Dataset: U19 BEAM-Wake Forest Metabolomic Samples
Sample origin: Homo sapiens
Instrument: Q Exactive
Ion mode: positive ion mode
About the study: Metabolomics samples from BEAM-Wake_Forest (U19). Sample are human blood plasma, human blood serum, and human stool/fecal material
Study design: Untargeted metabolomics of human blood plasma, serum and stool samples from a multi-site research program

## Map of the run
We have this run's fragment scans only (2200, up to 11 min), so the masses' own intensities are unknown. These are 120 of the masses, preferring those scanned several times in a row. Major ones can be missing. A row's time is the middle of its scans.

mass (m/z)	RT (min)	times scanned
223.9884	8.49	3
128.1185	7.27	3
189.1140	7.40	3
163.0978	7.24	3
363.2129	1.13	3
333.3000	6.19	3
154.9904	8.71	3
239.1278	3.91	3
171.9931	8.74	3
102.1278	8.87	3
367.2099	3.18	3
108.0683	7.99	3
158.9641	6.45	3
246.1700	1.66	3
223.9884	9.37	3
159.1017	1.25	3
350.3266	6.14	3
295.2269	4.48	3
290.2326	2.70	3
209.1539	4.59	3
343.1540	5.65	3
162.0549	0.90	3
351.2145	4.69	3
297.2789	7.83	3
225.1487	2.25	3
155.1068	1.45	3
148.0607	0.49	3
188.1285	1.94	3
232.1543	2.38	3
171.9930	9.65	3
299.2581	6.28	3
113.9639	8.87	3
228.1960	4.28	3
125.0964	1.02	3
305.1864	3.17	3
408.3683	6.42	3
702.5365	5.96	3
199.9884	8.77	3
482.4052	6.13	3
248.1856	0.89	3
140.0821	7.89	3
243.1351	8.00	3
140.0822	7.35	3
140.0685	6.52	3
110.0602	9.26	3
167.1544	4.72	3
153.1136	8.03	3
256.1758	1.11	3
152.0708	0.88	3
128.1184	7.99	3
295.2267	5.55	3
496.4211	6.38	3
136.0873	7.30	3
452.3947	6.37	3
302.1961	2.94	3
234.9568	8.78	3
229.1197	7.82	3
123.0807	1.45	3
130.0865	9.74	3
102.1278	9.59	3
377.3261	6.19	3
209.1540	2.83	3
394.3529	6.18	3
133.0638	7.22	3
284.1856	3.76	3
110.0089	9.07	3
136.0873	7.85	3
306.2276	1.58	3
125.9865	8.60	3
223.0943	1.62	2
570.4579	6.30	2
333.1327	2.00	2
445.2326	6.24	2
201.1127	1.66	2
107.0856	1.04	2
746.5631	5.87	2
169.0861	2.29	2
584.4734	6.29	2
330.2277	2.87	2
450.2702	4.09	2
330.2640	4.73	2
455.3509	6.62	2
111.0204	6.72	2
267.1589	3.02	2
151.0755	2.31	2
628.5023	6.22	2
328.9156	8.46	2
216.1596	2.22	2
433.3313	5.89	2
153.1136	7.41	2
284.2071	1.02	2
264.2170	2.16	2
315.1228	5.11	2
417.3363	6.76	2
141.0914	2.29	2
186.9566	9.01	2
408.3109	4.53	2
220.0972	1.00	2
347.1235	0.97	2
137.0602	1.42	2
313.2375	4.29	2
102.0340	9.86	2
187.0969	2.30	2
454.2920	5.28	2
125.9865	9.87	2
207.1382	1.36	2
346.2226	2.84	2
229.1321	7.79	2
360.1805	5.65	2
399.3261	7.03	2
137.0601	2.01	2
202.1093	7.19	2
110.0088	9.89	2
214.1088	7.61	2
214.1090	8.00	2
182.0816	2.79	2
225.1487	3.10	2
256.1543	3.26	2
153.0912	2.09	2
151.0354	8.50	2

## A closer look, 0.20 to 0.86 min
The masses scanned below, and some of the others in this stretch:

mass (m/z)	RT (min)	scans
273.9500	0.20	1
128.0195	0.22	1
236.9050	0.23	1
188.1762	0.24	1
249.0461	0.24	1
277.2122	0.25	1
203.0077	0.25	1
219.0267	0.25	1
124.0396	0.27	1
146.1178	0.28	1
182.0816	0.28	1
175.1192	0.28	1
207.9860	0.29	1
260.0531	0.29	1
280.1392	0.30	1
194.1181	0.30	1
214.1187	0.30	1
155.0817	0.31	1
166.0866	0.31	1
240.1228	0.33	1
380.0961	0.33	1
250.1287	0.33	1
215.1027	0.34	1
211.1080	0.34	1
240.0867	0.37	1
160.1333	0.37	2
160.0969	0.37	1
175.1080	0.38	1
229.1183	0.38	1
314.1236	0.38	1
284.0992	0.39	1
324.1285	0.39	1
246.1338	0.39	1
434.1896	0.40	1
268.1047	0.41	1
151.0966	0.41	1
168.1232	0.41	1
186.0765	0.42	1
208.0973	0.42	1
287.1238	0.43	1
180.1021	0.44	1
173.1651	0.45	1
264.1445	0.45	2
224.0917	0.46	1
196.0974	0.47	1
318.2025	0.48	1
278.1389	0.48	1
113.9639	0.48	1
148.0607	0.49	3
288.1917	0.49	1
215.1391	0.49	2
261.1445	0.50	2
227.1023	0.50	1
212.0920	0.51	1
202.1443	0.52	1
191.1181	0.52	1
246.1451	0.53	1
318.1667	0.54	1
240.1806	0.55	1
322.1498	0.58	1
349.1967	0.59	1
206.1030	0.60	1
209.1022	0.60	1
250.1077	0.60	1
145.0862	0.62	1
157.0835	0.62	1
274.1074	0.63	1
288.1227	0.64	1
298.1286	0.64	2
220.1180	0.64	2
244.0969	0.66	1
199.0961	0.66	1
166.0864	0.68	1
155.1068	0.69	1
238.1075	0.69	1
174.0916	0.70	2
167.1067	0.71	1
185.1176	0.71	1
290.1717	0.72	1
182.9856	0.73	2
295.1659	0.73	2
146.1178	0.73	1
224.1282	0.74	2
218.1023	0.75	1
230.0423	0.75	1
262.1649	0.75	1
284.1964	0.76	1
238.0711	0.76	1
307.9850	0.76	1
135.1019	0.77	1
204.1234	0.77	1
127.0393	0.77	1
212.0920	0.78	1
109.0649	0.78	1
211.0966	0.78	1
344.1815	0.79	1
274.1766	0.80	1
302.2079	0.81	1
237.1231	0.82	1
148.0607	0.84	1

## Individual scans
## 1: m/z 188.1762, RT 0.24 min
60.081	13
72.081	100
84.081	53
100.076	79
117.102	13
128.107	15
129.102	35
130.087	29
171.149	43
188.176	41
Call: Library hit: N1-Acetylspermidine; C9H21N3O; [M+H]+; CC(=O)NCCCNCCCCN. Belongs to Organic acids and derivatives > Carboximidic acids and derivatives.

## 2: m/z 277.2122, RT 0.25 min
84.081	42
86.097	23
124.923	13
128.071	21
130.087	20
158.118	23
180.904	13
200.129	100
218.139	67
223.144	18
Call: Ion formula probably C13H29N2O4+.

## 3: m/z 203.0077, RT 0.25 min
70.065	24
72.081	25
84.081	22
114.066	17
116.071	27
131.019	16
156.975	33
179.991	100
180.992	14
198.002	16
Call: Unknown.

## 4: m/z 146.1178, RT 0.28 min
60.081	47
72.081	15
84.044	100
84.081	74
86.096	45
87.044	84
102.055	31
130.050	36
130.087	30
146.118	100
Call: The ion is C7H16NO2+.

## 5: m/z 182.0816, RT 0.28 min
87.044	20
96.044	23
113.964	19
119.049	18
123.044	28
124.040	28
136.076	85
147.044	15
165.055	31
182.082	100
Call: The ion is C9H12NO3+.

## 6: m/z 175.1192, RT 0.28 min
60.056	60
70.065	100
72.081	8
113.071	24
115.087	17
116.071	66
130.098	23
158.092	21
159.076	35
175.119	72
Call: Level 3: C6H14N4O2 | [M+H]+ | Arginine or isomer | N=C(N)NCCCC(N)C(=O)O. (Organic acids and derivatives > Carboxylic acids and derivatives)

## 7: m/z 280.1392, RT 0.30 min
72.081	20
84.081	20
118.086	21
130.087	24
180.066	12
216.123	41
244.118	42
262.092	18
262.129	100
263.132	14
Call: Ion C11H22NO7+, likely [M+H]+ of C11H21NO7; structure open. Likely class: Carboxylic acids and derivatives.
Ranked candidates for C11H21NO7 [M+H]+:
- CC(C)C(NCC(=O)C(O)C(O)C(O)CO)C(=O)O (14%)
- N-(1-Deoxy-1-fructosyl)valine, CC(C)C(NCC1(O)OC(CO)C(O)C1O)C(=O)O (11%)
- N-(1-deoxy-fructopyranos-1-yl)-valine betaine, CC(C)C(NCC1(O)OCC(O)C(O)C1O)C(=O)O (9%)
- other (66%)

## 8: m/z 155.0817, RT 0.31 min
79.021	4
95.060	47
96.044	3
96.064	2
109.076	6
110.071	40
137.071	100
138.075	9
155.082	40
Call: Ion C7H11N2O2+, likely [M+H]+ of C7H10N2O2; structure open.
Ranked candidates for C7H10N2O2 [M+H]+:
- 3-(1-methylimidazol-4-yl)propanoic acid, Cn1cnc(CCC(=O)O)c1 (13%)
- other (87%)

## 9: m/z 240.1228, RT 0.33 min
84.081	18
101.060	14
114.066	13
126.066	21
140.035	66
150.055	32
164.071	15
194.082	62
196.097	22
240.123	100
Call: The ion is C12H18NO4+.

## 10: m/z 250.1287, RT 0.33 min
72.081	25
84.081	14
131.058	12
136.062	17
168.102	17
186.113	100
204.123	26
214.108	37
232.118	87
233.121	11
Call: Ion C10H20NO6+, likely [M+H]+ of C10H19NO6; structure open. Likely class: Carboxylic acids and derivatives.
Ranked candidates for C10H19NO6 [M+H]+:
- CC(C)C(NCC1(O)OCC(O)C1O)C(=O)O (in silico) (14%)
- CC(C)C(NCC(=O)C(O)C(O)CO)C(=O)O (13%)
- O=C(O)CCCCNCC1(O)OCC(O)C1O (4%)
- other (69%)

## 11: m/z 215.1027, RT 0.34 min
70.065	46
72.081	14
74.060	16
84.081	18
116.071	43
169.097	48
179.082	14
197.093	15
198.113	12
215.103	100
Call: Ion C9H15N2O4+, likely [M+H]+ of C9H14N2O4; structure open. Likely class: Carboxylic acids and derivatives.

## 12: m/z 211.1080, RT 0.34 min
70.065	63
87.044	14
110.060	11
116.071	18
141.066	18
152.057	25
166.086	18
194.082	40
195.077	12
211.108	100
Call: The ion is C10H15N2O3+.

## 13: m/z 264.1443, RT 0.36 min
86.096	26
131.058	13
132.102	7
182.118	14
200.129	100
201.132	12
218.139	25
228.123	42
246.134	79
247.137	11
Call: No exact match. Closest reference: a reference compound, CC(C)CC(NC(C=O)C(O)C(O)C(O)CO)C(=O)O ([M+H]+ 294.1547), shifted by -30.0106 (-CH2O). Ion C11H22NO6+, neutral C11H21NO6. Treat the relationship as a lead only.

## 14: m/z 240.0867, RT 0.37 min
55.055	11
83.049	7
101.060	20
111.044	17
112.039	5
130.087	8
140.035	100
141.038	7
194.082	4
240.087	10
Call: Ion C11H14NO5+, likely [M+H]+ of C11H13NO5; structure open. Likely class: Pyridines and derivatives.

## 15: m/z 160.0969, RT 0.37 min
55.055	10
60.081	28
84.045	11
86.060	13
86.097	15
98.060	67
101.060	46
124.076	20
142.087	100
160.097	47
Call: Ion C7H14NO3+, likely [M+H]+ of C7H13NO3; structure open.
Ranked candidates for C7H13NO3 [M+H]+:
- C2:0 N-Acyl 5-aminovaleric acid, CC(=O)NCCCCC(=O)O (28%)
- 1-(2,3-dihydroxypropyl)pyrrolidin-2-one, O=C1CCCN1CC(O)CO (in silico) (3%)
- other (69%)

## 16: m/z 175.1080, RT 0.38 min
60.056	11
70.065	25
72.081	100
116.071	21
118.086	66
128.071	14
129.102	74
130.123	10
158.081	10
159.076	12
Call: Tentative: Gly-Val (C7H14N2O3, [M+H]+), CC(C)C(NC(=O)CN)C(=O)O, or a close isomer. Class: Carboxylic acids and derivatives.

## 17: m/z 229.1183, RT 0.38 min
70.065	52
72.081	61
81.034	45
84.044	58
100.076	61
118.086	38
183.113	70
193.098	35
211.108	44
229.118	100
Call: The ion is C10H17N2O4+. Likely class: Carboxylic acids and derivatives.

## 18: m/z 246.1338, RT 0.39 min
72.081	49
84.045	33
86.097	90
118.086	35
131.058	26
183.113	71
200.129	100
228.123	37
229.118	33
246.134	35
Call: Comes out with scan 13, and together they fit one molecule, C11H21NO6, as [M+H]+ there and [M+H-H2O]+ here. That would make the ion C11H20NO5+.

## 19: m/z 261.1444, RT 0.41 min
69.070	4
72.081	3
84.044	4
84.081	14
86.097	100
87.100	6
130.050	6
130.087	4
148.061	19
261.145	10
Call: C11H20N2O5, seen as [M+H]+. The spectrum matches Leu-Glu, CC(C)CC(N)C(=O)NC(CCC(=O)O)C(=O)O (MSI level 2). Isomers are not excluded. (Organic acids and derivatives > Carboxylic acids and derivatives)

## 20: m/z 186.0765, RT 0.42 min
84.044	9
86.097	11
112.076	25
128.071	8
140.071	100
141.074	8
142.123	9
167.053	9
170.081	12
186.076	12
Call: The ion is C8H12NO4+.
Ranked candidates for C8H11NO4 [M+H]+:
- 1-(2-oxopropanoyl)pyrrolidine-2-carboxylic acid, CC(=O)C(=O)N1CCCC1C(=O)O (23%)
- other (77%)

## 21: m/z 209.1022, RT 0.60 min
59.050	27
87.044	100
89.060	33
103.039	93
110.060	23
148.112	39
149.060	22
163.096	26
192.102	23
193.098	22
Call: Mass differences fit CH2O2 to 163.096. By mass alone: 163.096 C7H15O4+, 103.039 C4H7O3+, 89.060 C4H9O2+, 87.044 C4H7O2+, 59.050 C3H7O+. Commonly read as 89.060 (polyethylene glycol unit), though other structures fit.

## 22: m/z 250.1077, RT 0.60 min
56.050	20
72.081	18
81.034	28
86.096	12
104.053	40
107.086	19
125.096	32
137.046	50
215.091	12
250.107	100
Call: Ion formula probably C13H16NO4+. Possibly formed in the source.

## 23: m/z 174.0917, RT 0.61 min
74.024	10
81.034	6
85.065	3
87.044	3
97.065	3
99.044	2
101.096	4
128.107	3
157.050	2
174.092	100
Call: Ion formula probably C11H12NO+. A better scan would help confirm this.

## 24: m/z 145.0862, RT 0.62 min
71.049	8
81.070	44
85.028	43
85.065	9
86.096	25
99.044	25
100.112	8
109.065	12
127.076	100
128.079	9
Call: Mass differences fit H2O to 127.076, 2 H2O to 109.065, C2H6O to 99.044, CH2O2 + H2O to 81.070. By mass alone: 127.076 C7H11O2+, 99.044 C5H7O2+, 85.065 C5H9O+, 85.028 C4H5O2+, 81.070 C6H9+.

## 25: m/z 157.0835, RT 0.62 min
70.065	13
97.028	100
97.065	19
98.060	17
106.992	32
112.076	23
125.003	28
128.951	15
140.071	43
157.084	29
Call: By mass alone: 112.076 C6H10NO+, 98.060 C5H8NO+, 97.028 C5H5O2+.

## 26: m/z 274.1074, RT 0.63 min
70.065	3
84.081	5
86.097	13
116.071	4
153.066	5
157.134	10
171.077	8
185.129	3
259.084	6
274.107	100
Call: Ion formula probably C15H16NO4+.

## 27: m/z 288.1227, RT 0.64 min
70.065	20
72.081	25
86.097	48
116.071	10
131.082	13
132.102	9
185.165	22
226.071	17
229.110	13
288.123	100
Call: Ion formula probably C16H18NO4+. A better scan would help confirm this.

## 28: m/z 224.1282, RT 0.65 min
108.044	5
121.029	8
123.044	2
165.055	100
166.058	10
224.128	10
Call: Ion C12H18NO3+, likely [M]+ of C12H18NO3; structure open. Likely class: Benzene and substituted derivatives.
Ranked candidates for C12H18NO3 [M]+:
- 4-Hydroxybenzoylcholine, C[N+](C)(C)CCOC(=O)c1ccc(O)cc1 (32%)
- other (68%)

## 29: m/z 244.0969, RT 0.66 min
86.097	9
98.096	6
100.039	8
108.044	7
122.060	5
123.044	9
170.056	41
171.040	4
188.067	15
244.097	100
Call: The ion is C14H14NO3+. A better scan would help confirm this.

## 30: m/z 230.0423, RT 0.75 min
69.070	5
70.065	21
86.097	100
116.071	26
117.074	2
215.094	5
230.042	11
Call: Ion formula probably C10H9NNaO4+. Another ion of the same compound would help confirm this. Some main peaks are unassigned, so the spectrum may be mixed.

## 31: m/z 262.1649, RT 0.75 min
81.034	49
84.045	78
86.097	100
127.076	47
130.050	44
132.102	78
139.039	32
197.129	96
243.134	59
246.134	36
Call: Tentatively the lipid CAR 5:0;O (C12H23NO5, [M+H]+). A better scan would help confirm this.

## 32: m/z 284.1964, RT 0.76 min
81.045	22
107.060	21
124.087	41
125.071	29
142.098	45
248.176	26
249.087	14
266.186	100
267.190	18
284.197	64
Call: Ion C14H26N3O3+, likely [M+H]+ of C14H25N3O3; structure open.
Ranked candidates for C14H25N3O3 [M+H]+:
- CCCCCC(O)CC(=O)NC(CO)Cc1cnc[nH]1 (in silico) (6%)
- O=C(CCCCCCCO)NC(CO)Cc1cnc[nH]1 (in silico) (3%)
- CCC(O)CCCCC(=O)NC(CO)Cc1cnc[nH]1 (in silico) (3%)
- other (88%)

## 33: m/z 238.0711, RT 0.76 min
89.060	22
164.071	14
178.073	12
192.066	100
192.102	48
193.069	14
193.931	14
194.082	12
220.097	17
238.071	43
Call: Ion C11H12NO5+, likely [M+H]+ of C11H11NO5; structure open.

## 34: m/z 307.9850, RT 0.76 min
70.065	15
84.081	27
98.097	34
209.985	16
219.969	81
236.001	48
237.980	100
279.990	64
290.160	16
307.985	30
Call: Reads as iron adduct ion (FeC11H10NO6+).

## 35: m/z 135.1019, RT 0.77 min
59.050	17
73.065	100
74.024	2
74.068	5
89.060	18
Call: Tentatively 2-(2-Ethoxyethoxy)ethanol, CCOCCOCCO or a related isomer (C6H14O3, [M+H]+). Likely class: Organooxygen compounds.
Ranked candidates for C6H14O3 [M+H]+:
- 2-(2-Ethoxyethoxy)ethanol, CCOCCOCCO (48%)
- other (52%)

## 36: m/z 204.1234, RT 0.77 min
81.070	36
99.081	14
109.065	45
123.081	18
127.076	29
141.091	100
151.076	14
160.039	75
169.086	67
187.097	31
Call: Ion C9H18NO4+, likely [M+NH4]+ of C9H14O4; structure open.

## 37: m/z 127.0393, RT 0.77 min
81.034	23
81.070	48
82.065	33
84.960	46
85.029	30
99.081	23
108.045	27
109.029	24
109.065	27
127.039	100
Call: Ion formula probably C6H7O3+. A better scan would help confirm this.

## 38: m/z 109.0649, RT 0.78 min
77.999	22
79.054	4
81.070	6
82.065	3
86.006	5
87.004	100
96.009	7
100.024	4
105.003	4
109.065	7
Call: The ion is C7H9O+. Another ion of the same compound would help confirm this. Some main peaks are unassigned, so the spectrum may be mixed.

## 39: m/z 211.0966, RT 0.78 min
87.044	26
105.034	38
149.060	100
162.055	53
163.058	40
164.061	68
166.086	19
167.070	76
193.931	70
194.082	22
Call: By mass alone: 167.070 C9H11O3+, 166.086 C9H12NO2+, 87.044 C4H7O2+.

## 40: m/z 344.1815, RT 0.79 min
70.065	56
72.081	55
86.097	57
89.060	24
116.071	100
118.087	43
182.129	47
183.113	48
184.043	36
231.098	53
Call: Tentatively Leu-Asp-Pro, CC(C)CC(N)C(=O)NC(CC(=O)O)C(=O)N1CCCC1C(=O)O or a related isomer (C15H25N3O6, [M+H]+).
Ranked candidates for C15H25N3O6 [M+H]+:
- Leu-Asp-Pro, CC(C)CC(N)C(=O)NC(CC(=O)O)C(=O)N1CCCC1C(=O)O (16%)
- Ile-Asp-Pro, CCC(C)C(N)C(=O)NC(CC(=O)O)C(=O)N1CCCC1C(=O)O (6%)
- other (78%)

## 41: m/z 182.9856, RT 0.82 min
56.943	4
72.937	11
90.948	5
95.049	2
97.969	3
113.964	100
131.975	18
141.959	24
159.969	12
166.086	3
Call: Likely inorganic or metal-containing ion.

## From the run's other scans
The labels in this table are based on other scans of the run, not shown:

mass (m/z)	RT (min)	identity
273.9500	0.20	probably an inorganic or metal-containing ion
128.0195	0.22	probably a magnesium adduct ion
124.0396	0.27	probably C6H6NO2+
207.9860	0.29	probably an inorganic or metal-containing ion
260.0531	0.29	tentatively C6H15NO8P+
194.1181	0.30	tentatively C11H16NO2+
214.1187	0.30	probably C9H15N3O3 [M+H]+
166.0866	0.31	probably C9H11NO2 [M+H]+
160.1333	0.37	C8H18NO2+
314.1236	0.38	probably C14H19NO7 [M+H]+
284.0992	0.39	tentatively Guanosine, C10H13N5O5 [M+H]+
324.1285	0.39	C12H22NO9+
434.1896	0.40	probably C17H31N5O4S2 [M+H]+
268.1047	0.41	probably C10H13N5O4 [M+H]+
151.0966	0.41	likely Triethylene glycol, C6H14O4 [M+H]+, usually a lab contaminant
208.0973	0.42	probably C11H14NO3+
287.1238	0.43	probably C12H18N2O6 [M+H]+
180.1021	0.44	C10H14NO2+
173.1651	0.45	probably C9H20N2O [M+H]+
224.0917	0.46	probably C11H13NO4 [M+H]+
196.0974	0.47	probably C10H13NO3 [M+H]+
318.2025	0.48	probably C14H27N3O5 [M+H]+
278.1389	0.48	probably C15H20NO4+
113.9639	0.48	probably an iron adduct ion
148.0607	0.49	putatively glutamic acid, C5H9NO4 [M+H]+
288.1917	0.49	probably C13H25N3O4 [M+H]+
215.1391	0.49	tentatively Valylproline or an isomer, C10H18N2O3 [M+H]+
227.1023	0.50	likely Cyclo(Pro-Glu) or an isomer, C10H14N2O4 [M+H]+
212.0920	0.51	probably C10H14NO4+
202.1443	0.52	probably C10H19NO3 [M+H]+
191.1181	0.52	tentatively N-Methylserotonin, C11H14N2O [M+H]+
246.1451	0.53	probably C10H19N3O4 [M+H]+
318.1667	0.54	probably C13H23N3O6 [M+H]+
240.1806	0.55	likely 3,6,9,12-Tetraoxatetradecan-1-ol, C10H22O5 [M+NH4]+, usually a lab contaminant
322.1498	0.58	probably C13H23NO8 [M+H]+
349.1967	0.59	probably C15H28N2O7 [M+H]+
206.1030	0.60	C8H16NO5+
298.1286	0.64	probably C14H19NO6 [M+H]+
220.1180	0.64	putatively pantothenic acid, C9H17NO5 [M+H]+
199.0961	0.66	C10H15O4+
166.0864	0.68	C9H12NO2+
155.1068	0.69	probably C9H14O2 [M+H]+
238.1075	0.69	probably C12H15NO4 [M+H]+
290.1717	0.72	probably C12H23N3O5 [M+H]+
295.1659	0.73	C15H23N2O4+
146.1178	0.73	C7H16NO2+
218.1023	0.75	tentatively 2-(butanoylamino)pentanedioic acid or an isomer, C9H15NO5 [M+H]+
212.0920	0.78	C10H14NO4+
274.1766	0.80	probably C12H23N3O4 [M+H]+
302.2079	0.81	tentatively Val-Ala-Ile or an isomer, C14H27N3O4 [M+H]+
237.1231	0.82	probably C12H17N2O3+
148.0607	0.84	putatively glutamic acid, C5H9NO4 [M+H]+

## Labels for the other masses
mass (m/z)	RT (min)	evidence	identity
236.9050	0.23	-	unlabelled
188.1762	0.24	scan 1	putatively N1-Acetylspermidine, C9H21N3O [M+H]+
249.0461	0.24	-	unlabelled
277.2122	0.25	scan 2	tentatively C13H29N2O4+
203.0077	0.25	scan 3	unlabelled
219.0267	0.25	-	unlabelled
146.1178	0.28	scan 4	C7H16NO2+
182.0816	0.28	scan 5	C9H12NO3+
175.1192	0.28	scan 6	tentatively Arginine or an isomer, C6H14N4O2 [M+H]+
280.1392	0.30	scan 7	probably C11H21NO7 [M+H]+
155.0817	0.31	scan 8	probably C7H10N2O2 [M+H]+
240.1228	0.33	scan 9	C12H18NO4+
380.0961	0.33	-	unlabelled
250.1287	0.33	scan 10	probably C10H19NO6 [M+H]+
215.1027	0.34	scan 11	probably C9H14N2O4 [M+H]+
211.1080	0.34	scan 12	C10H15N2O3+
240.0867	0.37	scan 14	probably C11H13NO5 [M+H]+
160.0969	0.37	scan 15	probably C7H13NO3 [M+H]+
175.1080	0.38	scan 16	tentatively Gly-Val or an isomer, C7H14N2O3 [M+H]+
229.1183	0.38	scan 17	C10H17N2O4+
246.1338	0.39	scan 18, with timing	probably [M+H-H2O]+ of the molecule that gives 264.1445 (C11H21NO6)
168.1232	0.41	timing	probably [M+NH4]+ of the molecule that gives 151.0966 (likely Triethylene glycol), usually a lab contaminant
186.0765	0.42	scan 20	C8H12NO4+
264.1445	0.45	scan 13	probably C11H21NO6 [M+H]+
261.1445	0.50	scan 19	putatively Leu-Glu or an isomer, C11H20N2O5 [M+H]+
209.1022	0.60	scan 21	unlabelled
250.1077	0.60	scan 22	tentatively C13H16NO4+
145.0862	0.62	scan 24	unlabelled
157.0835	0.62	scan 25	unlabelled
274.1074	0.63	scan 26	tentatively C15H16NO4+
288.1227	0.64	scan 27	tentatively C16H18NO4+
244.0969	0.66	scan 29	probably C14H14NO3+
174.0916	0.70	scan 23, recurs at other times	tentatively C11H12NO+ (perhaps background, or a peak's tail)
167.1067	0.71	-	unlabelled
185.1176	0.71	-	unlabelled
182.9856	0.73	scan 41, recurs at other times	probably an inorganic or metal-containing ion (perhaps background, or a peak's tail)
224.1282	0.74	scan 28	probably C12H18NO3 [M]+
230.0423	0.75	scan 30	tentatively C10H9NNaO4+ (the spectrum may be mixed)
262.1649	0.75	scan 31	tentatively CAR 5:0;O, C12H23NO5 [M+H]+
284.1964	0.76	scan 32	probably C14H25N3O3 [M+H]+
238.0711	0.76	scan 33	probably C11H11NO5 [M+H]+
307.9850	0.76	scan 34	probably an iron adduct ion
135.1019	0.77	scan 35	tentatively 2-(2-Ethoxyethoxy)ethanol or an isomer, C6H14O3 [M+H]+, usually a lab contaminant
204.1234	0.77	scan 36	probably C9H14O4 [M+NH4]+
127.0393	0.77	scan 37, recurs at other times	tentatively C6H7O3+ (perhaps background, or a peak's tail)
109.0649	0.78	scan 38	probably C7H9O+ (the spectrum may be mixed)
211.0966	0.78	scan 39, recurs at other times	unlabelled (perhaps background, or a peak's tail)
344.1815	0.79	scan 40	tentatively Leu-Asp-Pro or an isomer, C15H25N3O6 [M+H]+

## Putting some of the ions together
- At 0.41 min, 2 masses probably come from one molecule, likely Triethylene glycol (C6H14O4), usually a lab contaminant: 151.0966 [M+H]+ and 168.1232 [M+NH4]+.
- At 0.45 min, 2 masses probably come from one molecule, C11H21NO6: 264.1445 [M+H]+ and 246.1338 [M+H-H2O]+.